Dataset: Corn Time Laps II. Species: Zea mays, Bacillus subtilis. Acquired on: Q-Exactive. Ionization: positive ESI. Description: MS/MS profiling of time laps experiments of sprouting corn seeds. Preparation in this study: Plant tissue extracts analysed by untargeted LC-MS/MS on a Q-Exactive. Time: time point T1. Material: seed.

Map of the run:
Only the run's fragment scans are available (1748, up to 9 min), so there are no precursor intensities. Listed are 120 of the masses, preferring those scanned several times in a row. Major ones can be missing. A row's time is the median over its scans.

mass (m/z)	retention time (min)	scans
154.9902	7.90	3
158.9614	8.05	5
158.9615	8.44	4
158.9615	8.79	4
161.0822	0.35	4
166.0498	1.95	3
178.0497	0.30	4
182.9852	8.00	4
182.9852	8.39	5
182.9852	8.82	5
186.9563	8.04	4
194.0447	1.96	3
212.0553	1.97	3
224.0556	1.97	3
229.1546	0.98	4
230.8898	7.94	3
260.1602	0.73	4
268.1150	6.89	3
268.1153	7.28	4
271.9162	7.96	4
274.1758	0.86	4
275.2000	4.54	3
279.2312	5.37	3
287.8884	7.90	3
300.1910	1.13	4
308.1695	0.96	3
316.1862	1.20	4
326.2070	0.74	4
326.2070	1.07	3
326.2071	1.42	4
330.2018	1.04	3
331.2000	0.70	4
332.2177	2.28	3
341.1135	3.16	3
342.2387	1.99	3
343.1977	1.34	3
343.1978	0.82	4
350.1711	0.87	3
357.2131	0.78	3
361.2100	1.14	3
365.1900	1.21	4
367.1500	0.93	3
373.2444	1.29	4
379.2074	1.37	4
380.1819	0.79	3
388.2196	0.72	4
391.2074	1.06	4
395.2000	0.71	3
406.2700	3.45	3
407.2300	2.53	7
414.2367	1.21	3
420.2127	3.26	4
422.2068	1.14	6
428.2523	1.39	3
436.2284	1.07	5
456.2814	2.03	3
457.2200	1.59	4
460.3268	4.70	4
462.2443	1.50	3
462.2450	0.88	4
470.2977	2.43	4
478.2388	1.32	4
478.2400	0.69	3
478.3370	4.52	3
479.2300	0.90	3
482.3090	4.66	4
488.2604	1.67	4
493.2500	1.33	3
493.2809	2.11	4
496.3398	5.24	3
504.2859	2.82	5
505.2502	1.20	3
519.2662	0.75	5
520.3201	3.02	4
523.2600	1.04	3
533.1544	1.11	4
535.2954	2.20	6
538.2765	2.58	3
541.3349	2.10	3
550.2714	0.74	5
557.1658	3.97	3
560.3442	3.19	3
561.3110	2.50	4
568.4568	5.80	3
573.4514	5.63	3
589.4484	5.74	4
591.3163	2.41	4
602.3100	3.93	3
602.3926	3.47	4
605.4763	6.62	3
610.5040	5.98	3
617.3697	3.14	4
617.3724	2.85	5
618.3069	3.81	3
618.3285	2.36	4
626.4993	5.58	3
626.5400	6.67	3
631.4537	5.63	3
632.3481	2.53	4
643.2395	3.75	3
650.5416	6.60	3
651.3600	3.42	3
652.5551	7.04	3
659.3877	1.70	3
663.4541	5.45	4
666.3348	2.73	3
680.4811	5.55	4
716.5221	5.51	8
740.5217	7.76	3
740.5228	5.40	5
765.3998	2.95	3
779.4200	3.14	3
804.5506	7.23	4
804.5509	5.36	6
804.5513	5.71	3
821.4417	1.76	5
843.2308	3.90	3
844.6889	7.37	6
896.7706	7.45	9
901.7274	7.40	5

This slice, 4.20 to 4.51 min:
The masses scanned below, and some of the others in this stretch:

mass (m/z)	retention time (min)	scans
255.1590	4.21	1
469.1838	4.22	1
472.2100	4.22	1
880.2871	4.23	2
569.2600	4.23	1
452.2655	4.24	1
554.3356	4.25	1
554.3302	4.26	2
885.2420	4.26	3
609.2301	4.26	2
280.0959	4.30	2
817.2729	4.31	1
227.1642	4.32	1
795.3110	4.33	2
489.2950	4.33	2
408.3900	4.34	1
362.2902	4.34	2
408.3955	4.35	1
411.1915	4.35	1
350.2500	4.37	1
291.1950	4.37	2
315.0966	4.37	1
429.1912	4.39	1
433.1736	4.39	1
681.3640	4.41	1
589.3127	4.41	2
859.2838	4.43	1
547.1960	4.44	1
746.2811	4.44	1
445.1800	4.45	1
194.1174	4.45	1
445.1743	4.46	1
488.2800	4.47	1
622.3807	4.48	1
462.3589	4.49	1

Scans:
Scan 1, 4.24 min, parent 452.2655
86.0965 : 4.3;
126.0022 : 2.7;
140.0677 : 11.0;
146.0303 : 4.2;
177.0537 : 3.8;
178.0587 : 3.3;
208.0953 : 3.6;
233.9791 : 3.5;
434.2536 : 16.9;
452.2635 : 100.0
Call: Mass differences fit H2O to 434.2536. Fragments with one fitting formula: 86.0965 C5H12N+. Often a marker: 86.0965 (leucine or isoleucine immonium); isomers are possible.

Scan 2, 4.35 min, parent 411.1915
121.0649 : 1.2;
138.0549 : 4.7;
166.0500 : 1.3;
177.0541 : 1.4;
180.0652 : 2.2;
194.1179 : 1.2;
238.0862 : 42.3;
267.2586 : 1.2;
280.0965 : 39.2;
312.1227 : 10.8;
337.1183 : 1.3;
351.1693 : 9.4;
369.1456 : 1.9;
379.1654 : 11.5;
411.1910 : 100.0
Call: Likely formula C23H26N2O5 ([M+H]+, ion C23H27N2O5+). (p = 0.74).
Peak assignments:
138.0549 C7H8NO2+
180.0652 C9H10NO3+
238.0862 C15H12NO2+
280.0965 C17H14NO3+
312.1227 C18H18NO4+
351.1693 C21H23N2O3+
369.1456 C20H21N2O5+
379.1654 C22H23N2O4+
411.1910 C23H27N2O5+ (precursor)

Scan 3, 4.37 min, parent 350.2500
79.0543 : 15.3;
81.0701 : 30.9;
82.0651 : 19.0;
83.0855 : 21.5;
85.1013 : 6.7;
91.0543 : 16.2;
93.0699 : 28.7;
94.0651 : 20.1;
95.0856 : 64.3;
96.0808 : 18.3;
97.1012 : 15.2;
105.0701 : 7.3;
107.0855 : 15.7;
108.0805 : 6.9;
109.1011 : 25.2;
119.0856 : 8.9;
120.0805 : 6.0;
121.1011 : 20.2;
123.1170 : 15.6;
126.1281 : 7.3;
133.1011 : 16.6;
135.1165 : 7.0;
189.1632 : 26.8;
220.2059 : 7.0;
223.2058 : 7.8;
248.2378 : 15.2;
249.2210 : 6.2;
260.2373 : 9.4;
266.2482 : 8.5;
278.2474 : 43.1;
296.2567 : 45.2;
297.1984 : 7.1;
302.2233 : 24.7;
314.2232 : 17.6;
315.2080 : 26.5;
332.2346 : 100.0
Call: Fragments with one fitting formula: 135.1165 C10H15+, 133.1011 C10H13+, 126.1281 C8H16N+, 123.1170 C9H15+, 121.1011 C9H13+, 120.0805 C8H10N+, 119.0856 C9H11+, 109.1011 C8H13+, 108.0805 C7H10N+, 107.0855 C8H11+, 105.0701 C8H9+, 97.1012 C7H13+, 96.0808 C6H10N+, 95.0856 C7H11+, 94.0651 C6H8N+, 93.0699 C7H9+, 91.0543 C7H7+, 85.1013 C6H13+, 83.0855 C6H11+, 82.0651 C5H8N+, 81.0701 C6H9+, 79.0543 C6H7+. Often a marker: 91.0543 (benzyl or tropylium); isomers are possible.

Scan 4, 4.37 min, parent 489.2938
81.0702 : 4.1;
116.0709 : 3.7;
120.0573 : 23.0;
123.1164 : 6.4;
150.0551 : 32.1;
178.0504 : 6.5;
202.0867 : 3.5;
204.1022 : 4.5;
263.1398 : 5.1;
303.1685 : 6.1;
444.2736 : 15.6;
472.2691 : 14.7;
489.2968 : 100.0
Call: Composition C27H41N2O6+; not identified further. (p = 0.94).
Peak assignments:
81.0702 C6H9+
116.0709 C5H10NO2+
120.0573 C8H8O+•
123.1164 C9H15+
150.0551 C8H8NO2+
178.0504 C9H8NO3+
202.0867 C12H12NO2+
204.1022 C12H14NO2+
263.1398 C14H19N2O3+
303.1685 C17H23N2O3+
444.2736 C26H38NO5+
472.2691 C27H38NO6+
489.2968 C27H41N2O6+ (precursor)

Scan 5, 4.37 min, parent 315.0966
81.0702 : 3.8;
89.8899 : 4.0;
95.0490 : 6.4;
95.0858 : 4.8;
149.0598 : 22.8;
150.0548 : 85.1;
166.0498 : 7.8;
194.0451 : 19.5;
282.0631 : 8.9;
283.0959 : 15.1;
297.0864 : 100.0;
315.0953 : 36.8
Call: Mass differences fit H2O to 297.0864. Formula candidates: C16H15N2O5+ 0.68. The first would be C16H14N2O5 as [M+H]+. Assuming C16H15N2O5+: assigned ions: 297.0864 C16H13N2O4+, 194.0451 C9H8NO4+, 166.0498 C8H8NO3+, 150.0548 C8H8NO2+, 149.0598 C9H9O2+, 95.0490 C6H7O+.

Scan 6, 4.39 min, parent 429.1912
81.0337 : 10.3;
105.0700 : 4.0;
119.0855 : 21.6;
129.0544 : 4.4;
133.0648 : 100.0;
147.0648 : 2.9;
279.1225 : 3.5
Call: Ion formula probably C24H29O7+. (p = 0.88).
Peak assignments:
81.0337 C5H5O+
119.0855 C9H11+
129.0544 C6H9O3+
133.0648 C9H9O+

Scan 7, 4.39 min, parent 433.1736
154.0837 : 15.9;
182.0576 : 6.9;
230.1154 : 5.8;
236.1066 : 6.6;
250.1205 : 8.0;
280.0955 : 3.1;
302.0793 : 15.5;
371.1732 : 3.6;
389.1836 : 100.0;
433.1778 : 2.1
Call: Elutes with scan 2, and the two masses fit one molecule, C23H26N2O5, as [M+H]+ there and [M+Na]+ here. The ion is then C23H26N2NaO5+.
Peak assignments:
154.0837 C6H13NNaO2+
182.0576 C10H9NNaO+
230.1154 C12H17NNaO2+
236.1066 C16H14NO+
250.1205 C15H17NNaO+
302.0793 C17H13NNaO3+
389.1836 C22H26N2NaO3+
433.1778 C23H26N2NaO5+ (precursor)

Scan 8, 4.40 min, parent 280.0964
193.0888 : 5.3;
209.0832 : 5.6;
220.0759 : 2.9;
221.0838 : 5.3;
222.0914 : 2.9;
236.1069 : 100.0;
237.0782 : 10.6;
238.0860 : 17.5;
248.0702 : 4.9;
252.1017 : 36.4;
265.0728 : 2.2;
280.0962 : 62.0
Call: Ion formula probably C17H14NO3+. (p = 0.69).
Peak assignments:
236.1069 C16H14NO+
237.0782 C15H11NO2+•
238.0860 C15H12NO2+
248.0702 C16H10NO2+
252.1017 C16H14NO2+
280.0962 C17H14NO3+ (precursor)

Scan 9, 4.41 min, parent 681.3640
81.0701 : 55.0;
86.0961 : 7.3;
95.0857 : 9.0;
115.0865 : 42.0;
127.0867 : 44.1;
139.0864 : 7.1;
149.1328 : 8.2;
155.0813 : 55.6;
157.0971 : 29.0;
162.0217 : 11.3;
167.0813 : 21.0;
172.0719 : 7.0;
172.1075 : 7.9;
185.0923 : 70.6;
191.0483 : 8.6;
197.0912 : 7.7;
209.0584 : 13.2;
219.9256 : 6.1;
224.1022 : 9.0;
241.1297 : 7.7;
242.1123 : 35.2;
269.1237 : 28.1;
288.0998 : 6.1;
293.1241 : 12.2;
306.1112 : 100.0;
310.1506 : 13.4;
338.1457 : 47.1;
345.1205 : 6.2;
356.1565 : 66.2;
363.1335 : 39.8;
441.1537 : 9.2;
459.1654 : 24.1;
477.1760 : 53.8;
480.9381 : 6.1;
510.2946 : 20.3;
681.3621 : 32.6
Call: Fragments with one fitting formula: 172.1075 C7H14N3O2+, 149.1328 C11H17+, 115.0865 C5H11N2O+, 95.0857 C7H11+, 86.0961 C5H12N+, 81.0701 C6H9+.

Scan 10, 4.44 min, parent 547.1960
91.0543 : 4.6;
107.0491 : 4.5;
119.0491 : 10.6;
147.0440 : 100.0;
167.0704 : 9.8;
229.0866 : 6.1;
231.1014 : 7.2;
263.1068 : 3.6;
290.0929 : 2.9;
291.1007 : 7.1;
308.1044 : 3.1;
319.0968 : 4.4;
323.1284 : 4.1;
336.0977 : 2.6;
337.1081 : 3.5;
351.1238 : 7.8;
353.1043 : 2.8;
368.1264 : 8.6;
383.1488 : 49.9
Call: Likely formula C31H30O9 ([M+H]+, ion C31H31O9+). (p = 0.74).
Peak assignments:
91.0543 C7H7+
107.0491 C7H7O+
119.0491 C8H7O+
147.0440 C9H7O2+
167.0704 C9H11O3+
229.0866 C14H13O3+
231.1014 C14H15O3+
291.1007 C19H15O3+
319.0968 C20H15O4+
323.1284 C20H19O4+
351.1238 C21H19O5+
383.1488 C22H23O6+

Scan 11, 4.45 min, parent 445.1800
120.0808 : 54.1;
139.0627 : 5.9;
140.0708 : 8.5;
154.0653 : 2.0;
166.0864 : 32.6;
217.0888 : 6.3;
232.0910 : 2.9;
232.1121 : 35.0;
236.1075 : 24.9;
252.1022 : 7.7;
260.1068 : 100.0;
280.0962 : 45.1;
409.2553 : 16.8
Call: Fragments with one fitting formula: 120.0808 C8H10N+. Often a marker: 120.0808 (phenylalanine immonium); isomers are possible. Formula candidates: C23H29N2O5S+ 0.13.

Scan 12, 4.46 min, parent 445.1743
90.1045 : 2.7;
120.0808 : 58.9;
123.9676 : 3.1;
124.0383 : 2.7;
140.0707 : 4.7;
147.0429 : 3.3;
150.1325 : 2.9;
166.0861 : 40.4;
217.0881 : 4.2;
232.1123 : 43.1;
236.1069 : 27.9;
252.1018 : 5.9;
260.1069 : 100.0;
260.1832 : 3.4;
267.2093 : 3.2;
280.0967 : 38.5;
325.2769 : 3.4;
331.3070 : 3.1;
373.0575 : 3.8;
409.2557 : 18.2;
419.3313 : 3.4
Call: Fragments with one fitting formula: 120.0808 C8H10N+. Often a marker: 120.0808 (phenylalanine immonium); isomers are possible. Formula candidates: C26H25N2O5+ 0.10.

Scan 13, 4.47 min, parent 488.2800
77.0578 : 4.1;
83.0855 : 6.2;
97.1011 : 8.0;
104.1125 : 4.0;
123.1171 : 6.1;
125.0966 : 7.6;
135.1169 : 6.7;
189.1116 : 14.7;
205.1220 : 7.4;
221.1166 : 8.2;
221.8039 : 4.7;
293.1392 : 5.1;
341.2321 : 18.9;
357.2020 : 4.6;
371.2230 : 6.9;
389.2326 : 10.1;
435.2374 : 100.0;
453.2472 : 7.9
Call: Fragments with one fitting formula: 135.1169 C10H15+, 125.0966 C8H13O+, 123.1171 C9H15+, 97.1011 C7H13+, 83.0855 C6H11+.

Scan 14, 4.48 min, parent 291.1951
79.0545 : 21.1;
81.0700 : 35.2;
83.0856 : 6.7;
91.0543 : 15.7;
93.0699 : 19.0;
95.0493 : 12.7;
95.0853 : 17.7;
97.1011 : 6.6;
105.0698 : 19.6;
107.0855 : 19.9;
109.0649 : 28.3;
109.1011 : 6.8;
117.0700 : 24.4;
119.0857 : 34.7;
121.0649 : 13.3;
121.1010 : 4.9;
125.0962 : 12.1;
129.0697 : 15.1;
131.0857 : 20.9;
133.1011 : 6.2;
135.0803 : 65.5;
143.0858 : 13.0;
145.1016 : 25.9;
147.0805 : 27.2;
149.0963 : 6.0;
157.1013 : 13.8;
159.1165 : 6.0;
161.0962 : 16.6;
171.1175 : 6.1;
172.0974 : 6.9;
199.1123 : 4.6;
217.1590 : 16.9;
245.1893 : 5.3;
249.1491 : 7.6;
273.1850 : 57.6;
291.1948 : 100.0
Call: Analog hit: FA 18:2;O3 | [M+H-2H2O]+ | delta -2.0157 | -H2. 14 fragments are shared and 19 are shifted. That gives C18H27O3+. The scaffold is a hypothesis.
Peak assignments:
79.0545 C6H7+
81.0700 C6H9+
83.0856 C6H11+
91.0543 C7H7+
93.0699 C7H9+
95.0493 C6H7O+
95.0853 C7H11+
97.1011 C7H13+
105.0698 C8H9+
107.0855 C8H11+
109.0649 C7H9O+
109.1011 C8H13+
117.0700 C9H9+
119.0857 C9H11+
121.0649 C8H9O+
121.1010 C9H13+
125.0962 C8H13O+
129.0697 C10H9+
131.0857 C10H11+
133.1011 C10H13+
135.0803 C9H11O+
143.0858 C11H11+
145.1016 C11H13+
147.0805 C10H11O+
149.0963 C10H13O+
157.1013 C12H13+
159.1165 C12H15+
161.0962 C11H13O+
171.1175 C13H15+
245.1893 C17H25O+
273.1850 C18H25O2+
291.1948 C18H27O3+ (precursor)

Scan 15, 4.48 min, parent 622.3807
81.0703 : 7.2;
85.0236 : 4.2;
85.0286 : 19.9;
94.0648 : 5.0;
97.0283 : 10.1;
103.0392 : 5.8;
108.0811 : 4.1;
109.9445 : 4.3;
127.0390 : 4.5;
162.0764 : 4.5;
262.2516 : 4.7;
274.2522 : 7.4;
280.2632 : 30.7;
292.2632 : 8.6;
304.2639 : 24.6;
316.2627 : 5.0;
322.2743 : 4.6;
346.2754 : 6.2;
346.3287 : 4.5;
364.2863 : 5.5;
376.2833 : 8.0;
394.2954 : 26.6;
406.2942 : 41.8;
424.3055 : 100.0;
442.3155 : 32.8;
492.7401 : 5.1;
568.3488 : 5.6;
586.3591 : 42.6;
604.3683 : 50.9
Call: Likely formula C30H55NO12 ([M+H]+, ion C30H56NO12+). (p = 0.73).
Peak assignments:
81.0703 C6H9+
85.0286 C4H5O2+
94.0648 C6H8N+
97.0283 C5H5O2+
103.0392 C4H7O3+
108.0811 C7H10N+
127.0390 C6H7O3+
162.0764 C6H12NO4+
262.2516 C18H32N+
274.2522 C19H32N+
280.2632 C18H34NO+
292.2632 C19H34NO+
304.2639 C20H34NO+
316.2627 C21H34NO+
322.2743 C20H36NO2+
364.2863 C22H38NO3+
394.2954 C23H40NO4+
424.3055 C24H42NO5+
442.3155 C24H44NO6+
568.3488 C30H50NO9+
586.3591 C30H52NO10+
604.3683 C30H54NO11+

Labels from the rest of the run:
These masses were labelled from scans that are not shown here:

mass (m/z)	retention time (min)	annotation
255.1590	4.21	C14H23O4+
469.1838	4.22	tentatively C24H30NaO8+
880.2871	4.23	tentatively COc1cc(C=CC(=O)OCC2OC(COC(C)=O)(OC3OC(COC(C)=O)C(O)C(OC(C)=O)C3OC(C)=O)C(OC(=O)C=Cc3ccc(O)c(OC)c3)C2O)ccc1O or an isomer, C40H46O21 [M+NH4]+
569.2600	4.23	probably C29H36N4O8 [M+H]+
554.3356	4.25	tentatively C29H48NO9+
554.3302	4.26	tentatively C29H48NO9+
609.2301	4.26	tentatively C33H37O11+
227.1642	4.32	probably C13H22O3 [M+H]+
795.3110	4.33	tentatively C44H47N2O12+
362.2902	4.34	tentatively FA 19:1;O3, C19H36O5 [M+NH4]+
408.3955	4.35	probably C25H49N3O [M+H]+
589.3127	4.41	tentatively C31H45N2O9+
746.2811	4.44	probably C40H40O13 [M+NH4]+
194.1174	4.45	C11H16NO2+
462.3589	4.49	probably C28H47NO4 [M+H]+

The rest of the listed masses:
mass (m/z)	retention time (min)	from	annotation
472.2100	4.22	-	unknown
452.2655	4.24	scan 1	unknown
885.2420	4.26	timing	probably [M+Na]+ of the molecule that gives 880.2871 (C40H46O21)
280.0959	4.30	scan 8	tentatively C17H14NO3+
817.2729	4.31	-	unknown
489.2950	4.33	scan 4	C27H41N2O6+
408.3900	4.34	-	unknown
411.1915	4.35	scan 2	probably C23H26N2O5 [M+H]+
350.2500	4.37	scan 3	unknown
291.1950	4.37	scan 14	C18H27O3+
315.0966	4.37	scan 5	unknown
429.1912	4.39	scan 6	tentatively C24H29O7+
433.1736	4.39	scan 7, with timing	probably [M+Na]+ of the molecule that gives 411.1915 (C23H26N2O5)
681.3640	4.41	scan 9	unknown
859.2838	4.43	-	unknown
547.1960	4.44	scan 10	probably C31H30O9 [M+H]+
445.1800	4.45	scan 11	unknown
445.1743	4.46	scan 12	unknown
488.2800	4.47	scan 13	unknown
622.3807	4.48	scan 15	probably C30H55NO12 [M+H]+

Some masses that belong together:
- At 4.23 min, 2 masses probably come from one molecule, tentatively COc1cc(C=CC(=O)OCC2OC(COC(C)=O)(OC3OC(COC(C)=O)C(O)C(OC(C)=O)C3OC(C)=O)C(OC(=O)C=Cc3ccc(O)c(OC)c3)C2O)ccc1O or an isomer (C40H46O21): 880.2871 [M+NH4]+ and 885.2420 [M+Na]+.
- At 4.35 min, 2 masses probably come from one molecule, C23H26N2O5: 411.1915 [M+H]+ and 433.1736 [M+Na]+.